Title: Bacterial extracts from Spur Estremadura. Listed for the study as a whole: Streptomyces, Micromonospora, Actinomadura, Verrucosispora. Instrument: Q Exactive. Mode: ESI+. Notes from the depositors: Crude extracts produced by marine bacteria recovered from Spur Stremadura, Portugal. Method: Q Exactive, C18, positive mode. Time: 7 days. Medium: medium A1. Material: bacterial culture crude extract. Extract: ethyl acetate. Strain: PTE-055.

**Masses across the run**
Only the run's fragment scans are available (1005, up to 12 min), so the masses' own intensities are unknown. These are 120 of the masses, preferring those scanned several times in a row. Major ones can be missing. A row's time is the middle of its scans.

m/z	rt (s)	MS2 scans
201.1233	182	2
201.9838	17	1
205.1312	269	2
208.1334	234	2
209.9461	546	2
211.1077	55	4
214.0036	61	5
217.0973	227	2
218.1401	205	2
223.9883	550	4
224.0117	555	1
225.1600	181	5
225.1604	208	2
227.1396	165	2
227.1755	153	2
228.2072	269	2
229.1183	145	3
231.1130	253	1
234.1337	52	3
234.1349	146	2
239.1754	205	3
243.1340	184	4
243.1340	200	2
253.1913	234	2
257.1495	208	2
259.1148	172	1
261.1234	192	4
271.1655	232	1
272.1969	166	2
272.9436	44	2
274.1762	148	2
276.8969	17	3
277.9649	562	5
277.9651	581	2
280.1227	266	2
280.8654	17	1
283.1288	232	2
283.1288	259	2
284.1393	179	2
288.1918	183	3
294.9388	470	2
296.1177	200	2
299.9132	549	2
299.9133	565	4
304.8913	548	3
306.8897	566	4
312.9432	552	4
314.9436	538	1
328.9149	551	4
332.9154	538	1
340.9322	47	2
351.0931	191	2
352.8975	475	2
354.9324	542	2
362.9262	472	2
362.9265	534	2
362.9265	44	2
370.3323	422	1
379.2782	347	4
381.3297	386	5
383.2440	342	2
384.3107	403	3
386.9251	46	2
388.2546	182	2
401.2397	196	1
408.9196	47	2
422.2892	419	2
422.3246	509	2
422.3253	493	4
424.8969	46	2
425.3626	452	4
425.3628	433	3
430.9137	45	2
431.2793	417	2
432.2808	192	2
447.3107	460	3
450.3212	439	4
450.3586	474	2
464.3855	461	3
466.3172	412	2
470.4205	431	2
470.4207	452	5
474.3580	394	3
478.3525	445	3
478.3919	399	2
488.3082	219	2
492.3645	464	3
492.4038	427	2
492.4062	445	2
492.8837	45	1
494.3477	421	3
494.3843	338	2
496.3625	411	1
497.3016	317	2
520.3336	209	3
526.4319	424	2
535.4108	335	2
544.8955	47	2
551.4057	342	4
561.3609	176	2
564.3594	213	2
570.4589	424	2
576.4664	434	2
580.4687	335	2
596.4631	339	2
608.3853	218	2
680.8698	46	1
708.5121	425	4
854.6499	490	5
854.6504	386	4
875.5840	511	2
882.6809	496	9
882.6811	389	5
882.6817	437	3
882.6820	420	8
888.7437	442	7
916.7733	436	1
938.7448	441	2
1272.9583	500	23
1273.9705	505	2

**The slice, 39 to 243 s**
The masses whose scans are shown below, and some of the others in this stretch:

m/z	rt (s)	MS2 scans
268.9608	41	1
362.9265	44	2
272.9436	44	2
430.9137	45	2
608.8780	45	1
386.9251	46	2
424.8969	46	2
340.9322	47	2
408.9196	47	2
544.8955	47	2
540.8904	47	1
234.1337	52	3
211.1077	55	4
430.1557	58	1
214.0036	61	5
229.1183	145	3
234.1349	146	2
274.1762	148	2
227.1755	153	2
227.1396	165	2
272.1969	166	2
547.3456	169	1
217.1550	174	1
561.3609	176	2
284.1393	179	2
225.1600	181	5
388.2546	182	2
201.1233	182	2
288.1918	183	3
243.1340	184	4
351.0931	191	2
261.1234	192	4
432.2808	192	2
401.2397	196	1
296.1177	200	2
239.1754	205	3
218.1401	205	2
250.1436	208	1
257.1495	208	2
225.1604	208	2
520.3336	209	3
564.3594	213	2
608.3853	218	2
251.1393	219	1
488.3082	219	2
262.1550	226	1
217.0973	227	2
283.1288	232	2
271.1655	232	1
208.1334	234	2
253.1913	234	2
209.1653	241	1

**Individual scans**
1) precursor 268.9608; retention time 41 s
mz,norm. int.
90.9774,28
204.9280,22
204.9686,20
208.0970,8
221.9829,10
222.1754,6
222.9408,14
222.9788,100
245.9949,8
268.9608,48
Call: Reads as inorganic or metal-containing ion. (p = 0.80)

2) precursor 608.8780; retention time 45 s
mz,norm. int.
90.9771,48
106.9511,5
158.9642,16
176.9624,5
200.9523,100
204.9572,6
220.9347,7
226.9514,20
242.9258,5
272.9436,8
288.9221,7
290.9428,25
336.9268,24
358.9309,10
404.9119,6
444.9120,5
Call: Reads as inorganic or metal-containing ion. (p = 0.80)

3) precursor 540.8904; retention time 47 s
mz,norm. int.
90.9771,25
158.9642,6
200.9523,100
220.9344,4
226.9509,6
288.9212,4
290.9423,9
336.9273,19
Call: Reads as inorganic or metal-containing ion. (p = 0.80)

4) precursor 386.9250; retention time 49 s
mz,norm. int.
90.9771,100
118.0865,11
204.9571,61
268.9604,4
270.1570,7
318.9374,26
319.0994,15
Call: Reads as inorganic or metal-containing ion. (p = 0.80)

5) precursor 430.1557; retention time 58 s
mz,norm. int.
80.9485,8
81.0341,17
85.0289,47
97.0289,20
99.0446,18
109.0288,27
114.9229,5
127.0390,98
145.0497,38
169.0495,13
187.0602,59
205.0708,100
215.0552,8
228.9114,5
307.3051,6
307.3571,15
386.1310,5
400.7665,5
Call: C15H28NO13+; most likely C15H24O13 as [M+NH4]+. No structure assigned. (p = 0.98).
Annotated peaks: 81.0341 C5H5O+; 85.0289 C4H5O2+; 97.0289 C5H5O2+; 99.0446 C5H7O2+; 109.0288 C6H5O2+; 127.0390 C6H7O3+; 145.0497 C6H9O4+; 169.0495 C8H9O4+; 187.0602 C8H11O5+; 205.0708 C8H13O6+; 215.0552 C9H11O6+; 386.1310 C13H24NO12+

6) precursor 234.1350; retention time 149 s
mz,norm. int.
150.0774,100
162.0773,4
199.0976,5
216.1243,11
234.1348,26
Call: C11H16N5O+; most likely C11H15N5O as [M+H]+. No structure assigned. (p = 0.98). Class: Imidazopyrimidines.
Annotated peaks: 150.0774 C6H8N5+; 199.0976 C11H11N4+; 216.1243 C11H14N5+; 234.1348 C11H16N5O+ (precursor)

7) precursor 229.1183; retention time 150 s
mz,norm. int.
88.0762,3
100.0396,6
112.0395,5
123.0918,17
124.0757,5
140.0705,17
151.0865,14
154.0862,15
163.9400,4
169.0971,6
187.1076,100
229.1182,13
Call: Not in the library, but it fragments like UNII-73HDP58ZFK (CC(=O)N(O)CCCCCN1C(=O)CCC1=O) offset by -14.0157 = -CH2. Formula C10H16N2O4, [M+H]+. Treat the relationship as a lead only.
Annotated peaks: 88.0762 C4H10NO+; 100.0396 C4H6NO2+; 112.0395 C5H6NO2+; 123.0918 C7H11N2+; 124.0757 C7H10NO+; 140.0705 C7H10NO2+; 151.0865 C8H11N2O+; 154.0862 C8H12NO2+; 169.0971 C8H13N2O2+; 187.1076 C8H15N2O3+; 229.1182 C10H17N2O4+ (precursor)

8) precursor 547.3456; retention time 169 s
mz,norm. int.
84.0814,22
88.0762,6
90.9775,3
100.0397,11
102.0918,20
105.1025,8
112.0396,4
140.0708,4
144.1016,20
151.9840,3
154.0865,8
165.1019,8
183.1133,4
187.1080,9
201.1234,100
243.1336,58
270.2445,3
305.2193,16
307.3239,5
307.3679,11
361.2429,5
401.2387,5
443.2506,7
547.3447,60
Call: C24H47N6O8+; most likely C24H46N6O8 as [M+H]+. No structure assigned. (p = 0.95).
Annotated peaks: 84.0814 C5H10N+; 88.0762 C4H10NO+; 100.0397 C4H6NO2+; 102.0918 C5H12NO+; 105.1025 C4H13N2O+; 140.0708 C7H10NO2+; 144.1016 C7H14NO2+; 154.0865 C8H12NO2+; 165.1019 C9H13N2O+; 183.1133 C9H15N2O2+; 187.1080 C8H15N2O3+; 201.1234 C9H17N2O3+; 243.1336 C11H19N2O4+; 305.2193 C13H29N4O4+; 401.2387 C18H33N4O6+; 443.2506 C20H35N4O7+; 547.3447 C24H47N6O8+ (precursor)
Ranked candidates for C24H46N6O8 [M+H]+: CC(=O)N(O)CCCCCNC(=O)CCC(=O)N(O)CCCCCNC(=O)CCC(=O)N(O)CCCCN, p=0.52; not listed, p=0.48

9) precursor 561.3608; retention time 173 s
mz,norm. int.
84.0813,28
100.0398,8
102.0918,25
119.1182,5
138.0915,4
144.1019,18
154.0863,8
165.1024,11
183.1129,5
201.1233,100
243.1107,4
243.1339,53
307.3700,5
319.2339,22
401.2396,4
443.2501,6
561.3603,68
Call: deferoxamine, C25H48N6O8, [M+H]+, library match (level 2). SMILES C(CCCCN)N(O)C(=O)CCC(=O)NCCCCCN(O)C(=O)CCC(=O)NCCCCCN(O)C(C)=O.
Annotated peaks: 84.0813 C5H10N+; 100.0398 C4H6NO2+; 102.0918 C5H12NO+; 119.1182 C5H15N2O+; 138.0915 C8H12NO+; 144.1019 C7H14NO2+; 154.0863 C8H12NO2+; 165.1024 C9H13N2O+; 183.1129 C9H15N2O2+; 201.1233 C9H17N2O3+; 243.1339 C11H19N2O4+; 319.2339 C14H31N4O4+; 401.2396 C18H33N4O6+; 443.2501 C20H35N4O7+; 561.3603 C25H49N6O8+ (precursor)

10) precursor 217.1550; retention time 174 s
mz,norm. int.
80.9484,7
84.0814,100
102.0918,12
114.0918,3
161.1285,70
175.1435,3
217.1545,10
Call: C10H21N2O3+; most likely C10H20N2O3 as [M+H]+. No structure assigned. (p = 0.93). Class: Carboxylic acids and derivatives.
Annotated peaks: 84.0814 C5H10N+; 102.0918 C5H12NO+; 161.1285 C7H17N2O2+; 217.1545 C10H21N2O3+ (precursor)
Ranked candidates for C10H20N2O3 [M+H]+: CCC(=O)N(O)CCCCCNC(C)=O (in silico), p=0.15; not listed, p=0.85

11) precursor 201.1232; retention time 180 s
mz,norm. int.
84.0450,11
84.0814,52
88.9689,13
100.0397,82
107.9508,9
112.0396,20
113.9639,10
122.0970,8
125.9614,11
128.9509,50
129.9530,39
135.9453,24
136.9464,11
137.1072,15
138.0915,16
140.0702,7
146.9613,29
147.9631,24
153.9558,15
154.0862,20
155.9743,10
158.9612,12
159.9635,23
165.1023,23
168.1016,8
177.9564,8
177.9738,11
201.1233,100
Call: Best ion formula, uncertain: C9H17N2O3+. This spectrum alone may not be enough to confirm it.

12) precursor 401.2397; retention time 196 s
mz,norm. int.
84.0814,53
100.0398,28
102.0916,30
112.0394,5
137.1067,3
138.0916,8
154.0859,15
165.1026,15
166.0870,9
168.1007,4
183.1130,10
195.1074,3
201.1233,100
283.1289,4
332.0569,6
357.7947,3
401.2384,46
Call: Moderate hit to Bisucaberin, O=C1CCC(=O)N(O)CCCCCNC(=O)CCC(=O)N(O)CCCCCN1; C18H32N4O6 as [M+H]+. The formula is firmer than the structure.
Annotated peaks: 84.0814 C5H10N+; 100.0398 C4H6NO2+; 102.0916 C5H12NO+; 112.0394 C5H6NO2+; 137.1067 C8H13N2+; 138.0916 C8H12NO+; 154.0859 C8H12NO2+; 165.1026 C9H13N2O+; 166.0870 C9H12NO2+; 183.1130 C9H15N2O2+; 201.1233 C9H17N2O3+; 283.1289 C13H19N2O5+; 401.2384 C18H33N4O6+ (precursor)

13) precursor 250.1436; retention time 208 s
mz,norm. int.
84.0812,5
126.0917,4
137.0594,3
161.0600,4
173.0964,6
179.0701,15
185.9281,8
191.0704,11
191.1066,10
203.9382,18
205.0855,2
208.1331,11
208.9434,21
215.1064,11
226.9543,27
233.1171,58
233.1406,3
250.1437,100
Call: Best ion formula, uncertain: C14H20NO3+. (p = 0.89).
Annotated peaks: 84.0812 C5H10N+; 126.0917 C7H12NO+; 137.0594 C8H9O2+; 161.0600 C10H9O2+; 173.0964 C12H13O+; 179.0701 C10H11O3+; 191.0704 C11H11O3+; 191.1066 C12H15O2+; 205.0855 C12H13O3+; 208.1331 C12H18NO2+; 215.1064 C14H15O2+; 233.1171 C14H17O3+; 250.1437 C14H20NO3+ (precursor)

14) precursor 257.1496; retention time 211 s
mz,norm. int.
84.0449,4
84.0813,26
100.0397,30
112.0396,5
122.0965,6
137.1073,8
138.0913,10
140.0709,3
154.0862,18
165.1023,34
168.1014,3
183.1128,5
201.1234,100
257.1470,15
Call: C12H21N2O4+; most likely C12H20N2O4 as [M+H]+. No structure assigned. (p = 0.96).
Annotated peaks: 84.0813 C5H10N+; 100.0397 C4H6NO2+; 112.0396 C5H6NO2+; 122.0965 C8H12N+; 137.1073 C8H13N2+; 138.0913 C8H12NO+; 154.0862 C8H12NO2+; 165.1023 C9H13N2O+; 183.1128 C9H15N2O2+; 201.1234 C9H17N2O3+; 257.1470 C12H21N2O4+ (precursor)
Ranked candidates for C12H20N2O4 [M+H]+: CCC(=O)N(O)CCCCCN1C(=O)CCC1=O (in silico), p=0.14; not listed, p=0.86

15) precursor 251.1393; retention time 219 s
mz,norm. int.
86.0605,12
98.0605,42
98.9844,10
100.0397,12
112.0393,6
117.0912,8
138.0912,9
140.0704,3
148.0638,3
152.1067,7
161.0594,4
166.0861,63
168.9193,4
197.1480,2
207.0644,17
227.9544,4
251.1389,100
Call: Best ion formula, uncertain: C13H19N2O3+. (p = 0.61).
Annotated peaks: 86.0605 C4H8NO+; 98.0605 C5H8NO+; 100.0397 C4H6NO2+; 112.0393 C5H6NO2+; 117.0912 C6H13O2+; 138.0912 C8H12NO+; 140.0704 C7H10NO2+; 152.1067 C9H14NO+; 161.0594 C10H9O2+; 166.0861 C9H12NO2+; 251.1389 C13H19N2O3+ (precursor)

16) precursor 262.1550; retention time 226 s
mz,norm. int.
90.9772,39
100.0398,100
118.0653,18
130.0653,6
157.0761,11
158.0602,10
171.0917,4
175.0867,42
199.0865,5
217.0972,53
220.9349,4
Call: Best ion formula, uncertain: C14H20N3O2+. This ion alone may not settle the call. (p = 0.79).
Annotated peaks: 100.0398 C4H6NO2+; 118.0653 C8H8N+; 130.0653 C9H8N+; 157.0761 C10H9N2+; 158.0602 C10H8NO+; 171.0917 C11H11N2+; 175.0867 C10H11N2O+; 199.0865 C12H11N2O+; 217.0972 C12H13N2O2+

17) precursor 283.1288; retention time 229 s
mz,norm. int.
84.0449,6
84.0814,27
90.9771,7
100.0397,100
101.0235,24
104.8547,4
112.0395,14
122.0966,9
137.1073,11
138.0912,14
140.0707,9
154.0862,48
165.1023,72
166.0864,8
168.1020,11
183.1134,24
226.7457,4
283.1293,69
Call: Composition C13H19N2O5+; not identified further. (p = 0.97).
Annotated peaks: 84.0449 C4H6NO+; 84.0814 C5H10N+; 100.0397 C4H6NO2+; 101.0235 C4H5O3+; 112.0395 C5H6NO2+; 122.0966 C8H12N+; 137.1073 C8H13N2+; 138.0912 C8H12NO+; 140.0707 C7H10NO2+; 154.0862 C8H12NO2+; 165.1023 C9H13N2O+; 166.0864 C9H12NO2+; 168.1020 C9H14NO2+; 183.1134 C9H15N2O2+; 283.1293 C13H19N2O5+ (precursor)

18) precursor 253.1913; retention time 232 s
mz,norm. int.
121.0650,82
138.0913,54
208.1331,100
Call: Composition C14H25N2O2+; not identified further. (p = 1.00). Class: Phenols.
Annotated peaks: 121.0650 C8H9O+; 138.0913 C8H12NO+; 208.1331 C12H18NO2+

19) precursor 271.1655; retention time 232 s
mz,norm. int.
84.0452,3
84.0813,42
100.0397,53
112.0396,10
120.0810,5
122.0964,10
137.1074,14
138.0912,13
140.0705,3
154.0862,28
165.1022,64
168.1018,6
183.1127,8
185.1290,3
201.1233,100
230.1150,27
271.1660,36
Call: C13H23N2O4+; most likely C13H22N2O4 as [M+H]+. No structure assigned. (p = 0.86).
Annotated peaks: 84.0813 C5H10N+; 100.0397 C4H6NO2+; 112.0396 C5H6NO2+; 120.0810 C8H10N+; 122.0964 C8H12N+; 137.1074 C8H13N2+; 138.0912 C8H12NO+; 154.0862 C8H12NO2+; 165.1022 C9H13N2O+; 168.1018 C9H14NO2+; 183.1127 C9H15N2O2+; 201.1233 C9H17N2O3+; 271.1660 C13H23N2O4+ (precursor)

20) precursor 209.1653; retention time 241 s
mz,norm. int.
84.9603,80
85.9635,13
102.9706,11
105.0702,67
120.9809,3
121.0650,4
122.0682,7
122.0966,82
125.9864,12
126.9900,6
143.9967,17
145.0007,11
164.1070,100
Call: Composition C12H21N2O+; not identified further. (p = 1.00).
Annotated peaks: 105.0702 C8H9+; 121.0650 C8H9O+; 122.0966 C8H12N+; 164.1070 C10H14NO+
Ranked candidates for C12H17NO [M+NH4]+: C4 0 N-Acyl 2-phenylethylamine, CCCC(=O)NCCc1ccccc1, p=0.17; N-Phenethylisobutyramide, CC(C)C(=O)NCCc1ccccc1, p=0.03; not listed, p=0.80

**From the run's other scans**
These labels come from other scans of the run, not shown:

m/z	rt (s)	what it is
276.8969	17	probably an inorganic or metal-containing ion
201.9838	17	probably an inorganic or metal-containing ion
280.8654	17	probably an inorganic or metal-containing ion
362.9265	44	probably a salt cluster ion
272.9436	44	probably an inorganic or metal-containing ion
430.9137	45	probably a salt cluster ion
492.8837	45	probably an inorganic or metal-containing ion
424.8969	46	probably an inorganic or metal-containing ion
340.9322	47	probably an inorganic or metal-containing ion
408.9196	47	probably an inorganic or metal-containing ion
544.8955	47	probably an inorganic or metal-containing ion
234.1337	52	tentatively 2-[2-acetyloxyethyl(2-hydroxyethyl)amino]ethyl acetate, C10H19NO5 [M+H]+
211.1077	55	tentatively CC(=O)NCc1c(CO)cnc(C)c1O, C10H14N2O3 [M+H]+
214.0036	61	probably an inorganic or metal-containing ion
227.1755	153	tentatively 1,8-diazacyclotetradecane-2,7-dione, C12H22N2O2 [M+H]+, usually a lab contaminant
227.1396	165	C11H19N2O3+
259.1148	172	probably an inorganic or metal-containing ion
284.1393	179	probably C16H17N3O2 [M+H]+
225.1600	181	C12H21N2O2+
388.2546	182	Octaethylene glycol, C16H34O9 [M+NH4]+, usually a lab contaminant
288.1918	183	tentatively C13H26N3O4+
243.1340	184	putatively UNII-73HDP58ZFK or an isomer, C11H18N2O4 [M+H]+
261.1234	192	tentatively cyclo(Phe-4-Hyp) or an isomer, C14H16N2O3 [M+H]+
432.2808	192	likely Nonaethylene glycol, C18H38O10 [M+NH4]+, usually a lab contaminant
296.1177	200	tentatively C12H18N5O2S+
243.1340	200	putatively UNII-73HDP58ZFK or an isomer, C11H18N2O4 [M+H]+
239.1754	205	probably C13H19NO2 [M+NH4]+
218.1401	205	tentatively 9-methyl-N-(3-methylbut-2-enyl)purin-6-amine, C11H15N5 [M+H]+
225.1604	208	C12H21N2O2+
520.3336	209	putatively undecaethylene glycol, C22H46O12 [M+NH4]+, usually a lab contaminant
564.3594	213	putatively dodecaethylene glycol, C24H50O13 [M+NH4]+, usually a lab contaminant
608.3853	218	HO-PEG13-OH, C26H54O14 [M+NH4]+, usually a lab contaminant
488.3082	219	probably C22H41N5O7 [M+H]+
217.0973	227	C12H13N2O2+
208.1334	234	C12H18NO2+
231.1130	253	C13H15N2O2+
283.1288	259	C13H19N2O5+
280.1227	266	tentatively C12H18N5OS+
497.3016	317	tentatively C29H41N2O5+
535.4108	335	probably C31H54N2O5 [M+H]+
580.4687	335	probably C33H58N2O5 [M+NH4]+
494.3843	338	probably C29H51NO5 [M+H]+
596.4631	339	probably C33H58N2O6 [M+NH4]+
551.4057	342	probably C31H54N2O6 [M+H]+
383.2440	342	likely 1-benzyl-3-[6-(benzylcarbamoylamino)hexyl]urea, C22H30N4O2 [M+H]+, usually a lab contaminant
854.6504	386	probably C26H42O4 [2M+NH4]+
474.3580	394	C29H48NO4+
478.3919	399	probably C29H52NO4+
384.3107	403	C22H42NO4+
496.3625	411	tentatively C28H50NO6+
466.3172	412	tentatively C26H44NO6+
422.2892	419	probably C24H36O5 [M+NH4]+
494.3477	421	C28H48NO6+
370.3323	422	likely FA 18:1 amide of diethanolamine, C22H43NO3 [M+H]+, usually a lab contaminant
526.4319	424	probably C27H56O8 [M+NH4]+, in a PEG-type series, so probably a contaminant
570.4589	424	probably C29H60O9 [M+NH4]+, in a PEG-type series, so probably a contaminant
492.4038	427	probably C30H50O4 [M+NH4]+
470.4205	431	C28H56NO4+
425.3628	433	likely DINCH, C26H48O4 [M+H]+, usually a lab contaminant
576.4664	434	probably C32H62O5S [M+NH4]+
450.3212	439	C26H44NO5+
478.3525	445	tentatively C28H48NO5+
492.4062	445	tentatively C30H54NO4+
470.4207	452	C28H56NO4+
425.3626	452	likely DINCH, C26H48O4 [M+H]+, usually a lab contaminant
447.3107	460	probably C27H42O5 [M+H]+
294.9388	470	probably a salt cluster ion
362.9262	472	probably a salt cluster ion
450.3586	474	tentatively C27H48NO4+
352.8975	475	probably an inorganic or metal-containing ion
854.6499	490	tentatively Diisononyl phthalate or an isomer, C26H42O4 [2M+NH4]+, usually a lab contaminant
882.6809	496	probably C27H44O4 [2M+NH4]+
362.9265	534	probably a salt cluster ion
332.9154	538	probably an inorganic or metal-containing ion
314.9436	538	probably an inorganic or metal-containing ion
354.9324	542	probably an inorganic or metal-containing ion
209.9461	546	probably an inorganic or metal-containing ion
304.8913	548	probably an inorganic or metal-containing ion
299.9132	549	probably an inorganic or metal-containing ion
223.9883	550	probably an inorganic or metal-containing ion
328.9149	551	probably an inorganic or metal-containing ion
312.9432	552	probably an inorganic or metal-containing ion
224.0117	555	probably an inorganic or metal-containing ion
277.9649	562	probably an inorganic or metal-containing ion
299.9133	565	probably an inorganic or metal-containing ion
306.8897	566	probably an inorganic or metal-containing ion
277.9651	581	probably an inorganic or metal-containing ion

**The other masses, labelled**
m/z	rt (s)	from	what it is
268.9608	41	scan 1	probably an inorganic or metal-containing ion
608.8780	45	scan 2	probably an inorganic or metal-containing ion
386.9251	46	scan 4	probably an inorganic or metal-containing ion
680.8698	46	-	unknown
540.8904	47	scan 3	probably an inorganic or metal-containing ion
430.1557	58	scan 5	probably C15H24O13 [M+NH4]+
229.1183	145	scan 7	probably C10H16N2O4 [M+H]+
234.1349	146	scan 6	probably C11H15N5O [M+H]+
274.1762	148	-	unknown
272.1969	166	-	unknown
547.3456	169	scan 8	probably C24H46N6O8 [M+H]+
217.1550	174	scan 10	probably C10H20N2O3 [M+H]+
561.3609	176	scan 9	putatively deferoxamine, C25H48N6O8 [M+H]+
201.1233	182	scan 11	tentatively C9H17N2O3+
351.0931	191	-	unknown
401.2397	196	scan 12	tentatively Bisucaberin or an isomer, C18H32N4O6 [M+H]+
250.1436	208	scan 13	tentatively C14H20NO3+
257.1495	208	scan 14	probably C12H20N2O4 [M+H]+
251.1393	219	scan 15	tentatively C13H19N2O3+
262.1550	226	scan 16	tentatively C14H20N3O2+
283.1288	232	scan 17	C13H19N2O5+
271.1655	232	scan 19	probably C13H22N2O4 [M+H]+
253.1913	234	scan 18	C14H25N2O2+
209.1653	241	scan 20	C12H21N2O+
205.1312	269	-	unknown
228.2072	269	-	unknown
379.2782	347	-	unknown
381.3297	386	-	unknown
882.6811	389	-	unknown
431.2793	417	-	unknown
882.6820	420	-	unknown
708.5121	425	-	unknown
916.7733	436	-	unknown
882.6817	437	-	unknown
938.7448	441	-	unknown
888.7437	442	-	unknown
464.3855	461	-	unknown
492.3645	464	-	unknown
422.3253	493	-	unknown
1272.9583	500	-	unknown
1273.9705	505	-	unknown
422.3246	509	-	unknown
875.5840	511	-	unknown